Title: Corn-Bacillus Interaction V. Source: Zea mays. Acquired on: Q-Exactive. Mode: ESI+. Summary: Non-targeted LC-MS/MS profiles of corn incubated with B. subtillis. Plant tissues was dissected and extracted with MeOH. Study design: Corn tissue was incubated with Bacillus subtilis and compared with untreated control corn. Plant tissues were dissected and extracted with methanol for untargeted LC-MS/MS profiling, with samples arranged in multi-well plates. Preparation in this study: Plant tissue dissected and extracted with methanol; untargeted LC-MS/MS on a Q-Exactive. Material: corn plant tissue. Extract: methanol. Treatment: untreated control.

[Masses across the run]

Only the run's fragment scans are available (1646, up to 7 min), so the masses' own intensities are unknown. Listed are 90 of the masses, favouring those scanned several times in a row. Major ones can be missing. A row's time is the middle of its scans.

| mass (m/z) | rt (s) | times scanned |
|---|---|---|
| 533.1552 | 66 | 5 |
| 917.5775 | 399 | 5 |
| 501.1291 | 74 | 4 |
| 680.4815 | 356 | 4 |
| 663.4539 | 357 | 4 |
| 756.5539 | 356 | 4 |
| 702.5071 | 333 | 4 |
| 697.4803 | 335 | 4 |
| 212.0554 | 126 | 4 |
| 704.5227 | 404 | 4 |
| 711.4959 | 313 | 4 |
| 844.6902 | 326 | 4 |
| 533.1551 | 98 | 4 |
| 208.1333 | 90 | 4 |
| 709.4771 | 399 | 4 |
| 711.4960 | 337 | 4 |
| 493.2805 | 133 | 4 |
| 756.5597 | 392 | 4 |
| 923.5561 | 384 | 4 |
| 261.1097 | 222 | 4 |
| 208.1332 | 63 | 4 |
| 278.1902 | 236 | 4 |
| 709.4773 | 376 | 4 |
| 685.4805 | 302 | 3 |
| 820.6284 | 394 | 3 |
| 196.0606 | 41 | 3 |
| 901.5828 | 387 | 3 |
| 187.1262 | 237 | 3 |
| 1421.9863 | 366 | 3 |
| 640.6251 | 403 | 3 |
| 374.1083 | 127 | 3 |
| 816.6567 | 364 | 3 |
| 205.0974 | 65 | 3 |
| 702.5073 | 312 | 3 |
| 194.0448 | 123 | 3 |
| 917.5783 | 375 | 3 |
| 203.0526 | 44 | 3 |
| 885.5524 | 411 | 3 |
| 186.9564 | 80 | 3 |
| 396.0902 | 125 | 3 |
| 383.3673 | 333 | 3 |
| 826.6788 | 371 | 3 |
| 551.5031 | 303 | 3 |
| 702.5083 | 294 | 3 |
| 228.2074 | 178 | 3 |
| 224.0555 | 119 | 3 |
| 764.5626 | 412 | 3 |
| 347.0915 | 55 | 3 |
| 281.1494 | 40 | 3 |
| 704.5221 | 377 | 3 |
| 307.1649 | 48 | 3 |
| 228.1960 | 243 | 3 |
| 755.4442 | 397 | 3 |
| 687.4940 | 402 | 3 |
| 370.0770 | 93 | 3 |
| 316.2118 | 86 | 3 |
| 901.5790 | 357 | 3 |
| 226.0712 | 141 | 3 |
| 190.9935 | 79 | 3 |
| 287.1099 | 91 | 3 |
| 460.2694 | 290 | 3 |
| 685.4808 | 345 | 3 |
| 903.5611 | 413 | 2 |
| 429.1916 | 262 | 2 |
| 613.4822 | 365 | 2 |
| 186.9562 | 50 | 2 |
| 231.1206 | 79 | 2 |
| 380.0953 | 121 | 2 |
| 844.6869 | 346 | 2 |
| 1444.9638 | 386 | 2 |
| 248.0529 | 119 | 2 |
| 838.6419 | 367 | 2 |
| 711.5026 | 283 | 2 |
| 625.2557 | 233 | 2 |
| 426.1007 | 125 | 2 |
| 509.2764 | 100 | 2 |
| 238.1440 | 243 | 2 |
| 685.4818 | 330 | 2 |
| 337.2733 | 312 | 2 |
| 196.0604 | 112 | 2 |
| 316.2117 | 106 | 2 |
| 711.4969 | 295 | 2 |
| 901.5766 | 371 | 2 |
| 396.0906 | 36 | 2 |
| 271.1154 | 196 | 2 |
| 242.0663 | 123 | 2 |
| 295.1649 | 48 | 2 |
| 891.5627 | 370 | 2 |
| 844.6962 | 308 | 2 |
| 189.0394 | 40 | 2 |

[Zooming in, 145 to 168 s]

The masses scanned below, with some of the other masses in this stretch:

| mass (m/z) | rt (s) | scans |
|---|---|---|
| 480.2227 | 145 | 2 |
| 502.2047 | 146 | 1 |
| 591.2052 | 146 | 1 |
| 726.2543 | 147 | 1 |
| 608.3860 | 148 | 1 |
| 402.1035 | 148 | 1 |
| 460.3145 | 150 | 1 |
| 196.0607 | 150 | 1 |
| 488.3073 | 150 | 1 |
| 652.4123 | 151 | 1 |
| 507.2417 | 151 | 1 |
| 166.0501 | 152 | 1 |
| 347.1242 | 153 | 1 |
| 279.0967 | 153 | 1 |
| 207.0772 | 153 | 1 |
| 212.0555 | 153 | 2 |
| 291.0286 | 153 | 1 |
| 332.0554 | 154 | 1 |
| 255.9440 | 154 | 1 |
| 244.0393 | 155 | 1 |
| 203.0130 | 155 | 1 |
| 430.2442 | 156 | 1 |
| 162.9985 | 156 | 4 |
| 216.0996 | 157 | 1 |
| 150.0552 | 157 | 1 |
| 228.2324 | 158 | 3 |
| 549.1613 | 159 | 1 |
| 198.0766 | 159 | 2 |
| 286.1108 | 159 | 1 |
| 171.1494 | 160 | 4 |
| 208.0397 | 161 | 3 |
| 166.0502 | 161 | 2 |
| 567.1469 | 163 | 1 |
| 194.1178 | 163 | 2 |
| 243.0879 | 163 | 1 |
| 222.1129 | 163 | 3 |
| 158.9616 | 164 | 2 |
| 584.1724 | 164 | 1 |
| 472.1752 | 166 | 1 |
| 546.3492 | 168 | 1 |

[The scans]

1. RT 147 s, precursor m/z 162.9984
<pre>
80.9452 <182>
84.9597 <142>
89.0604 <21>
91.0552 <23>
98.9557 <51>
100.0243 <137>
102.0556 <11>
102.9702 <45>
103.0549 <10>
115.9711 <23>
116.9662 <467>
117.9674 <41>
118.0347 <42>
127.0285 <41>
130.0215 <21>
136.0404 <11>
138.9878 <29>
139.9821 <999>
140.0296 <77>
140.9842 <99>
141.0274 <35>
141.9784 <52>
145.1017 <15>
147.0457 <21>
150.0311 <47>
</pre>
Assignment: Reads as inorganic or metal-containing ion. (p = 0.80)

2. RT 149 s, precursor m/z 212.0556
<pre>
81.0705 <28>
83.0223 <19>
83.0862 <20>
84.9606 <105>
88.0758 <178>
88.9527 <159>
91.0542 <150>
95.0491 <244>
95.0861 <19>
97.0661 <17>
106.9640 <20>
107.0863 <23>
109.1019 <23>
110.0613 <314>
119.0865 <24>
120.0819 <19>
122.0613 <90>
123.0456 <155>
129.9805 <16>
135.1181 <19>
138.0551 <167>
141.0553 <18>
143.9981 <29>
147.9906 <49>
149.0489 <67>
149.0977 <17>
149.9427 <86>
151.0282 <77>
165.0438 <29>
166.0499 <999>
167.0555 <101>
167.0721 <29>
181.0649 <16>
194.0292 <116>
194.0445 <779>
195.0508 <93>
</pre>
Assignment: Tentatively DIMBOA, COc1ccc2c(c1)OC(O)C(=O)N2O (C9H9NO5, [M+H]+). (p = 0.69).
Structure candidates for C9H9NO5 [M+H]+, most likely first:
  DIMBOA, COc1ccc2c(c1)OC(O)C(=O)N2O, p=0.69
  N-hydroxy-N-(2-hydroxy-4-methoxyphenyl)-2-oxoacetamide, COc1ccc(N(O)C(=O)C=O)c(O)c1, p=0.05
  4-hydroxy-7-methoxy-4-oxido-1,4-benzoxazin-4-ium-2-ol, COc1ccc2c(c1)OC(O)=C[N+]2([O-])O, p=0.04
  none of these, p=0.22
Annotated peaks:
  91.0542 C7H7+
  95.0491 C6H7O+
  138.0551 C7H8NO2+ (C2H2O3 lost)
  166.0499 C8H8NO3+ (CH2O2 lost)
  194.0445 C9H8NO4+ (H2O lost)

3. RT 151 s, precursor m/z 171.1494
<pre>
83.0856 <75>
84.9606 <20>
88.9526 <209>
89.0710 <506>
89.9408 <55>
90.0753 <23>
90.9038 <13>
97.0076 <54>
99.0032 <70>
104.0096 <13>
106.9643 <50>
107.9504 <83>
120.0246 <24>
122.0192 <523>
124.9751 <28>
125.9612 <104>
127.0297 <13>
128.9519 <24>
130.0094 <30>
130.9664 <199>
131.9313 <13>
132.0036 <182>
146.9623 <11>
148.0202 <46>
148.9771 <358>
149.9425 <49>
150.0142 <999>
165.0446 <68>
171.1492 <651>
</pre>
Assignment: Best ion formula, uncertain: C9H19N2O+. This ion alone may not settle the call. Some main peaks are unassigned, so the spectrum may be mixed.

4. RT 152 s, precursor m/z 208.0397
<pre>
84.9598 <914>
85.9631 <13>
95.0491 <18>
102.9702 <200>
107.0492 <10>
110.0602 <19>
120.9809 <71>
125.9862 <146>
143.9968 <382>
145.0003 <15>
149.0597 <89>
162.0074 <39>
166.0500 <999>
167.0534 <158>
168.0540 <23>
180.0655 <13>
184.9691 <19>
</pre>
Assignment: Reads as calcium adduct ion (CaC7H10N3O2+). This scan alone may not settle the call. (p = 0.79)

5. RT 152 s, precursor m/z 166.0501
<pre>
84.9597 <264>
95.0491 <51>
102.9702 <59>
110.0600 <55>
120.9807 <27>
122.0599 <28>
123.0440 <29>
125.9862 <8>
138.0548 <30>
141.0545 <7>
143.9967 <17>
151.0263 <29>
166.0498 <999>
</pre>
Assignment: Composition C8H8NO3+; not identified further. May be an in-source fragment.

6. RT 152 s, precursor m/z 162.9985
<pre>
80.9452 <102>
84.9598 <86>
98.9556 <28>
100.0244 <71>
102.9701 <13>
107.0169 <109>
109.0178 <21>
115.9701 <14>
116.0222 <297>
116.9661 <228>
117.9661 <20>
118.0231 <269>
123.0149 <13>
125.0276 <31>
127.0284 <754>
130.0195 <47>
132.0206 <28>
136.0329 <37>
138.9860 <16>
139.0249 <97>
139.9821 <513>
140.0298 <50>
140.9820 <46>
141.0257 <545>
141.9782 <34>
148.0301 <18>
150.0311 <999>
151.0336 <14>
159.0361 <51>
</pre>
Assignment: Reads as inorganic or metal-containing ion. This scan alone may not settle the call. (p = 0.78)

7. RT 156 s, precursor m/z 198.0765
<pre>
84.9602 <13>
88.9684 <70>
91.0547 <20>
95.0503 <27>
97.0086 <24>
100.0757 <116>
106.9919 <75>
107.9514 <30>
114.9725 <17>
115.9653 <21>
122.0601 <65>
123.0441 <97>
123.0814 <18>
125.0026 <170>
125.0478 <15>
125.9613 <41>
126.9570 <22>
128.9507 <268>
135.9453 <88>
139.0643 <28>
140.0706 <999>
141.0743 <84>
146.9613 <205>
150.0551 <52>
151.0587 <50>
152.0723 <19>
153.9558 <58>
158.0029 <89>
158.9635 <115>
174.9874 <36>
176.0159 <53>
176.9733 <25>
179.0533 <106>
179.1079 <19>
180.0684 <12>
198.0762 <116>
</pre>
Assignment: Best ion formula, uncertain: C9H12NO4+. The call may need more than this one scan. (p = 0.76).
Structure candidates for C9H11NO4 [M+H]+, most likely first:
  2-hydroxy-N-(2-hydroxy-4-methoxyphenyl)acetamide, COc1ccc(NC(=O)CO)c(O)c1, p=0.12
  none of these, p=0.88
Annotated peaks:
  100.0757 C5H10NO+ (C4H2O3 lost)
  122.0601 C7H8NO+ (C2H4O3 lost)
  123.0441 C7H7O2+ (C2H5NO2 lost)
  140.0706 C7H10NO2+ (C2H2O2 lost)
  150.0551 C8H8NO2+ (CH4O2 lost)
  198.0762 C9H12NO4+ (precursor)

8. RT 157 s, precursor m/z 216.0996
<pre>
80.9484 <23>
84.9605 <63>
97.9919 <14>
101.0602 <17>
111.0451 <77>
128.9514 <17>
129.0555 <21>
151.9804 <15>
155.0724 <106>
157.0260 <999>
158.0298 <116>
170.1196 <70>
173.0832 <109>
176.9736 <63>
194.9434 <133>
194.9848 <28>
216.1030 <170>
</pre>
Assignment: Composition C11H15NNaO2+; not identified further. This ion alone may not settle the call. (p = 0.97).
Annotated peaks:
  157.0260 C8H6NaO2+ (C3H9N lost)

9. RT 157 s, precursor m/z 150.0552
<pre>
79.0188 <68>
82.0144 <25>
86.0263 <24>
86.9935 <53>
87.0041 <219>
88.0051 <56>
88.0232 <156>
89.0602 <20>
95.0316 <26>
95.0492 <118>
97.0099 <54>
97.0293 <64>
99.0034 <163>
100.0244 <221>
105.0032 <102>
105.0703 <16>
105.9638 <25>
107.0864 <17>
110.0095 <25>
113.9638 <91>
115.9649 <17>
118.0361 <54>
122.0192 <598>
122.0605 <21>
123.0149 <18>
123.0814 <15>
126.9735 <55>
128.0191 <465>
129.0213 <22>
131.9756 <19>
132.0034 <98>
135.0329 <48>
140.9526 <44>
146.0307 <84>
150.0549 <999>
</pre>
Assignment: Composition C8H8NO2+; not identified further. May be an in-source fragment. Some main peaks are unassigned, so the spectrum may be mixed.

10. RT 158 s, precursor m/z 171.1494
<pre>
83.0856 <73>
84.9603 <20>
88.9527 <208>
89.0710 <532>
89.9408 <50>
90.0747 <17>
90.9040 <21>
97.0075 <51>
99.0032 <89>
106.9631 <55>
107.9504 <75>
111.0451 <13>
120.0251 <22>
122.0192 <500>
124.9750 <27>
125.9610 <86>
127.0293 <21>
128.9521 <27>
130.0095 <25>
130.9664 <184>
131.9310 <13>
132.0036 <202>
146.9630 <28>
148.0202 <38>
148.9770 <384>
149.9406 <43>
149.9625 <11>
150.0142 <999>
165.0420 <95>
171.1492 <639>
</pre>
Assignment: Best ion formula, uncertain: C9H19N2O+. The call may need more than this one scan. Some main peaks are unassigned, so the spectrum may be mixed.

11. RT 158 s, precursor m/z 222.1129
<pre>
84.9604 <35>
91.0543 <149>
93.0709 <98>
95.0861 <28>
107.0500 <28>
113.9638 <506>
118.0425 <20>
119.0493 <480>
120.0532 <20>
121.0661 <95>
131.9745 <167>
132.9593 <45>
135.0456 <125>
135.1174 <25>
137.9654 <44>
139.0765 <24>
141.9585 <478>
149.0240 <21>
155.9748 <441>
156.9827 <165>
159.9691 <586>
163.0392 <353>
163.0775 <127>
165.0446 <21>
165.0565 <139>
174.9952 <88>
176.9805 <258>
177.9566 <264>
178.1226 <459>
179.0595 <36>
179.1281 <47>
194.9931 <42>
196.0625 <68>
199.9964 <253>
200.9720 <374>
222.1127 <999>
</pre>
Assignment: Composition C12H16NO3+; not identified further. This scan alone may not settle the call. Some main peaks are unassigned, so the spectrum may be mixed.

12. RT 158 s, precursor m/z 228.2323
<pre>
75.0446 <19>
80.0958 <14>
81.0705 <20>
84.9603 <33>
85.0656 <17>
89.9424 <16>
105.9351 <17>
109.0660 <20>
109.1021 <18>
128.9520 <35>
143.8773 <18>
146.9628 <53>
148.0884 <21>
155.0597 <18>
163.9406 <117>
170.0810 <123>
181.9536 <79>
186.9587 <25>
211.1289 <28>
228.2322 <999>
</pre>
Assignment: Reads as inorganic or metal-containing ion. (p = 0.80)

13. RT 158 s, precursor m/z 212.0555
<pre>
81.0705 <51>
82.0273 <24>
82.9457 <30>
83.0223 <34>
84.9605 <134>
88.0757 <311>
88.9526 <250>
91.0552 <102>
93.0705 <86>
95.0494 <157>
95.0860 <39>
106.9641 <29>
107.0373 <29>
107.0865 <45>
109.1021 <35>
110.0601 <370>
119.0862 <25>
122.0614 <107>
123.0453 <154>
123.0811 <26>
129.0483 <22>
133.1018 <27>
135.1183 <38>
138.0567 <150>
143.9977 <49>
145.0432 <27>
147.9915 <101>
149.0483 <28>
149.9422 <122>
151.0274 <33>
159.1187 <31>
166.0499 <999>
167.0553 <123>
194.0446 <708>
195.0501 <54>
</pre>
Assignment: Tentatively DIMBOA, COc1ccc2c(c1)OC(O)C(=O)N2O (C9H9NO5, [M+H]+). (p = 0.69). Likely class: Benzoxazines.
Structure candidates for C9H9NO5 [M+H]+, most likely first:
  DIMBOA, COc1ccc2c(c1)OC(O)C(=O)N2O, p=0.69
  N-hydroxy-N-(2-hydroxy-4-methoxyphenyl)-2-oxoacetamide, COc1ccc(N(O)C(=O)C=O)c(O)c1, p=0.05
  4-hydroxy-7-methoxy-4-oxido-1,4-benzoxazin-4-ium-2-ol, COc1ccc2c(c1)OC(O)=C[N+]2([O-])O, p=0.04
  none of these, p=0.22
Annotated peaks:
  81.0705 C6H9+
  91.0552 C7H7+
  93.0705 C7H9+
  95.0494 C6H7O+
  110.0601 C6H8NO+
  166.0499 C8H8NO3+ (CH2O2 lost)
  194.0446 C9H8NO4+ (H2O lost)

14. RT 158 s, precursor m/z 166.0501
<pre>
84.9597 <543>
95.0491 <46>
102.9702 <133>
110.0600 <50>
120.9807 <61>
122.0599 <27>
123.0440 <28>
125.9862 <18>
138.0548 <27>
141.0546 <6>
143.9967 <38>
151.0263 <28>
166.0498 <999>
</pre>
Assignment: Composition C8H8NO3+; not identified further. May be an in-source fragment.

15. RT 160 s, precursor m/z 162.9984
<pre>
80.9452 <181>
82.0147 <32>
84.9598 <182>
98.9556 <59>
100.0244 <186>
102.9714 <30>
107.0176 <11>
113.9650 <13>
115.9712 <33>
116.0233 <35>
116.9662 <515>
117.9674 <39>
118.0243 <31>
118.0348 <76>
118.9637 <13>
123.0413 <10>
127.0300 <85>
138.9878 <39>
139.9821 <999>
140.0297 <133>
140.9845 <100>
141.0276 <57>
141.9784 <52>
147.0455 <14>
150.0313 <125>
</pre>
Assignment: Reads as inorganic or metal-containing ion. (p = 0.80)

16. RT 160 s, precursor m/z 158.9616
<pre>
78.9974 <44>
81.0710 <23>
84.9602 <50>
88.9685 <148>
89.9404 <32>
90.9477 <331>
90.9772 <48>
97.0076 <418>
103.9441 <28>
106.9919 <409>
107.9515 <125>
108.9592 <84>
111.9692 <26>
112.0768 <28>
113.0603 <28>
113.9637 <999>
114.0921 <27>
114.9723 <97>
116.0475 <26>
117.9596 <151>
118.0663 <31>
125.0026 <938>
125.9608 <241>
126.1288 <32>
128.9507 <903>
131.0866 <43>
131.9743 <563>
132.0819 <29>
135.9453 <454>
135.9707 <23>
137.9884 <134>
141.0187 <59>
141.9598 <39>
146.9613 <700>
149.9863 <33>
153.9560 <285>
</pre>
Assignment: Reads as salt cluster ion. (p = 0.80)

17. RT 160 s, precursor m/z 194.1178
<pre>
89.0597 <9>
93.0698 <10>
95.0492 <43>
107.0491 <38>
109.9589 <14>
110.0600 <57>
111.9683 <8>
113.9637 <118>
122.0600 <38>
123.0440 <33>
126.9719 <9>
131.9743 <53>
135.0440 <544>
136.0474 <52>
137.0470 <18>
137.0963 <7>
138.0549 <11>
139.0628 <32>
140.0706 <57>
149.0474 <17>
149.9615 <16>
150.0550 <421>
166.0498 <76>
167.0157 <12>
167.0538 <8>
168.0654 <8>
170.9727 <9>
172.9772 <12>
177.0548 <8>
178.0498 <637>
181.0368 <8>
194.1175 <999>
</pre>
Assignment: Likely formula C11H15NO2 ([M+H]+, ion C11H16NO2+). (p = 0.73).
Annotated peaks:
  95.0492 C6H7O+ (C5H9NO lost)
  107.0491 C7H7O+ (C4H9NO lost)
  110.0600 C6H8NO+ (C5H8O lost)
  122.0600 C7H8NO+ (C4H8O lost)
  123.0440 C7H7O2+ (C4H9N lost)
  135.0440 C8H7O2+ (C3H9N lost)
  140.0706 C7H10NO2+ (C4H6 lost)
  150.0550 C8H8NO2+ (C3H8 lost)
  194.1175 C11H16NO2+ (precursor)

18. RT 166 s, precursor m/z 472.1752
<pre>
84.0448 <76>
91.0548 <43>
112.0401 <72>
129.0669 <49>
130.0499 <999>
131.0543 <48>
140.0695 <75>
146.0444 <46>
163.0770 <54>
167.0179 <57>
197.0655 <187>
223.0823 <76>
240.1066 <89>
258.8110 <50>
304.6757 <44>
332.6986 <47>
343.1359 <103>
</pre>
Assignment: Likely formula C20H29N3O8S ([M+H]+, ion C20H30N3O8S+). (p = 0.93). Likely class: Carboxylic acids and derivatives.
Structure candidates for C20H29N3O8S [M+H]+, most likely first:
  CC(C)(C)c1cc(O)c(SCC(NC(=O)CCC(N)C(=O)O)C(=O)NCC(=O)O)cc1O, p=0.11
  none of these, p=0.89
Annotated peaks:
  84.0448 C4H6NO+
  91.0548 C7H7+
  112.0401 C5H6NO2+
  130.0499 C5H8NO3+
  146.0444 C5H8NO4+
  167.0179 C4H7O7+
  197.0655 C6H13O7+
  223.0823 C8H15O7+

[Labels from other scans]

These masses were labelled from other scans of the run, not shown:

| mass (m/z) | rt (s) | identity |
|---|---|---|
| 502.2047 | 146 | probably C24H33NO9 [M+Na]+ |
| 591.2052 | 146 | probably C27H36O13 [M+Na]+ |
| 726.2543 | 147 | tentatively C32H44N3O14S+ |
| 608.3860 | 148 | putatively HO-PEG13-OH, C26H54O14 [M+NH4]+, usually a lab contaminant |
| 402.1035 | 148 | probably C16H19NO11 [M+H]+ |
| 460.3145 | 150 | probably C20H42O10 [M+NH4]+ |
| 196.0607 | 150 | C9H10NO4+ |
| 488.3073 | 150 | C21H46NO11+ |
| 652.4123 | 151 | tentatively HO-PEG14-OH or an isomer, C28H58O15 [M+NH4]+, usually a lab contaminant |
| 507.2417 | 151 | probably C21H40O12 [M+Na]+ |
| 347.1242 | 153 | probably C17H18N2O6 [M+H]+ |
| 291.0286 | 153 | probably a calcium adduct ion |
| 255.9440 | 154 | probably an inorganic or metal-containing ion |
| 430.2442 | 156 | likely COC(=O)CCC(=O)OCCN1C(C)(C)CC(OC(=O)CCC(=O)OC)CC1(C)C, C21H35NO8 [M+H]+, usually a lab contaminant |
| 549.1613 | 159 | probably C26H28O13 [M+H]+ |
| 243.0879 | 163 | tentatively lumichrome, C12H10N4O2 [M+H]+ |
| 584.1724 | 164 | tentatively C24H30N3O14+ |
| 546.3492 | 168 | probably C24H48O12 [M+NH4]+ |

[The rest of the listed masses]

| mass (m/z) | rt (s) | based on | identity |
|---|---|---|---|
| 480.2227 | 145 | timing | probably [M+H]+ of the molecule that gives 502.2047 (C24H33NO9) |
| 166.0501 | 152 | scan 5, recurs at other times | probably C8H8NO3+ (perhaps background, or a peak's tail) |
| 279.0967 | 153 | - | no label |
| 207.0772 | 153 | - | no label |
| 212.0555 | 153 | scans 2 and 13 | tentatively DIMBOA, C9H9NO5 [M+H]+ |
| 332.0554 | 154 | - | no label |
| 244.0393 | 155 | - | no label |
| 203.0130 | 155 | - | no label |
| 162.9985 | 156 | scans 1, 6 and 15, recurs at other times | probably an inorganic or metal-containing ion (perhaps background, or a peak's tail) |
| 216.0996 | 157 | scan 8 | probably C11H15NNaO2+ |
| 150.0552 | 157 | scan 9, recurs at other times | probably C8H8NO2+ (the spectrum may be mixed) (perhaps background, or a peak's tail) |
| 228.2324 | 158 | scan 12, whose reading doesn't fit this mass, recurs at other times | no label (perhaps background, or a peak's tail) |
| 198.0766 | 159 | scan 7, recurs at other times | tentatively C9H12NO4+ (perhaps background, or a peak's tail) |
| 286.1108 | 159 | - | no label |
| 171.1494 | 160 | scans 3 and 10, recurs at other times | tentatively C9H19N2O+ (the spectrum may be mixed) (perhaps background, or a peak's tail) |
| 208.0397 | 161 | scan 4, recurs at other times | probably a calcium adduct ion (perhaps background, or a peak's tail) |
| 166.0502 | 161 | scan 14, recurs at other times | probably C8H8NO3+ (perhaps background, or a peak's tail) |
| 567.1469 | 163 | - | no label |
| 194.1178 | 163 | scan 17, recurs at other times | probably C11H15NO2 [M+H]+ (perhaps background, or a peak's tail) |
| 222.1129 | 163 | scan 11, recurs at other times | probably C12H16NO3+ (the spectrum may be mixed) (perhaps background, or a peak's tail) |
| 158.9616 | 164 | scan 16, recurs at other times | probably a salt cluster ion (perhaps background, or a peak's tail) |
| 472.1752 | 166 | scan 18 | probably C20H29N3O8S [M+H]+ |

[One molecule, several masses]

- At 146 s, 2 masses probably come from one molecule, C24H33NO9: 502.2047 [M+Na]+ and 480.2227 [M+H]+.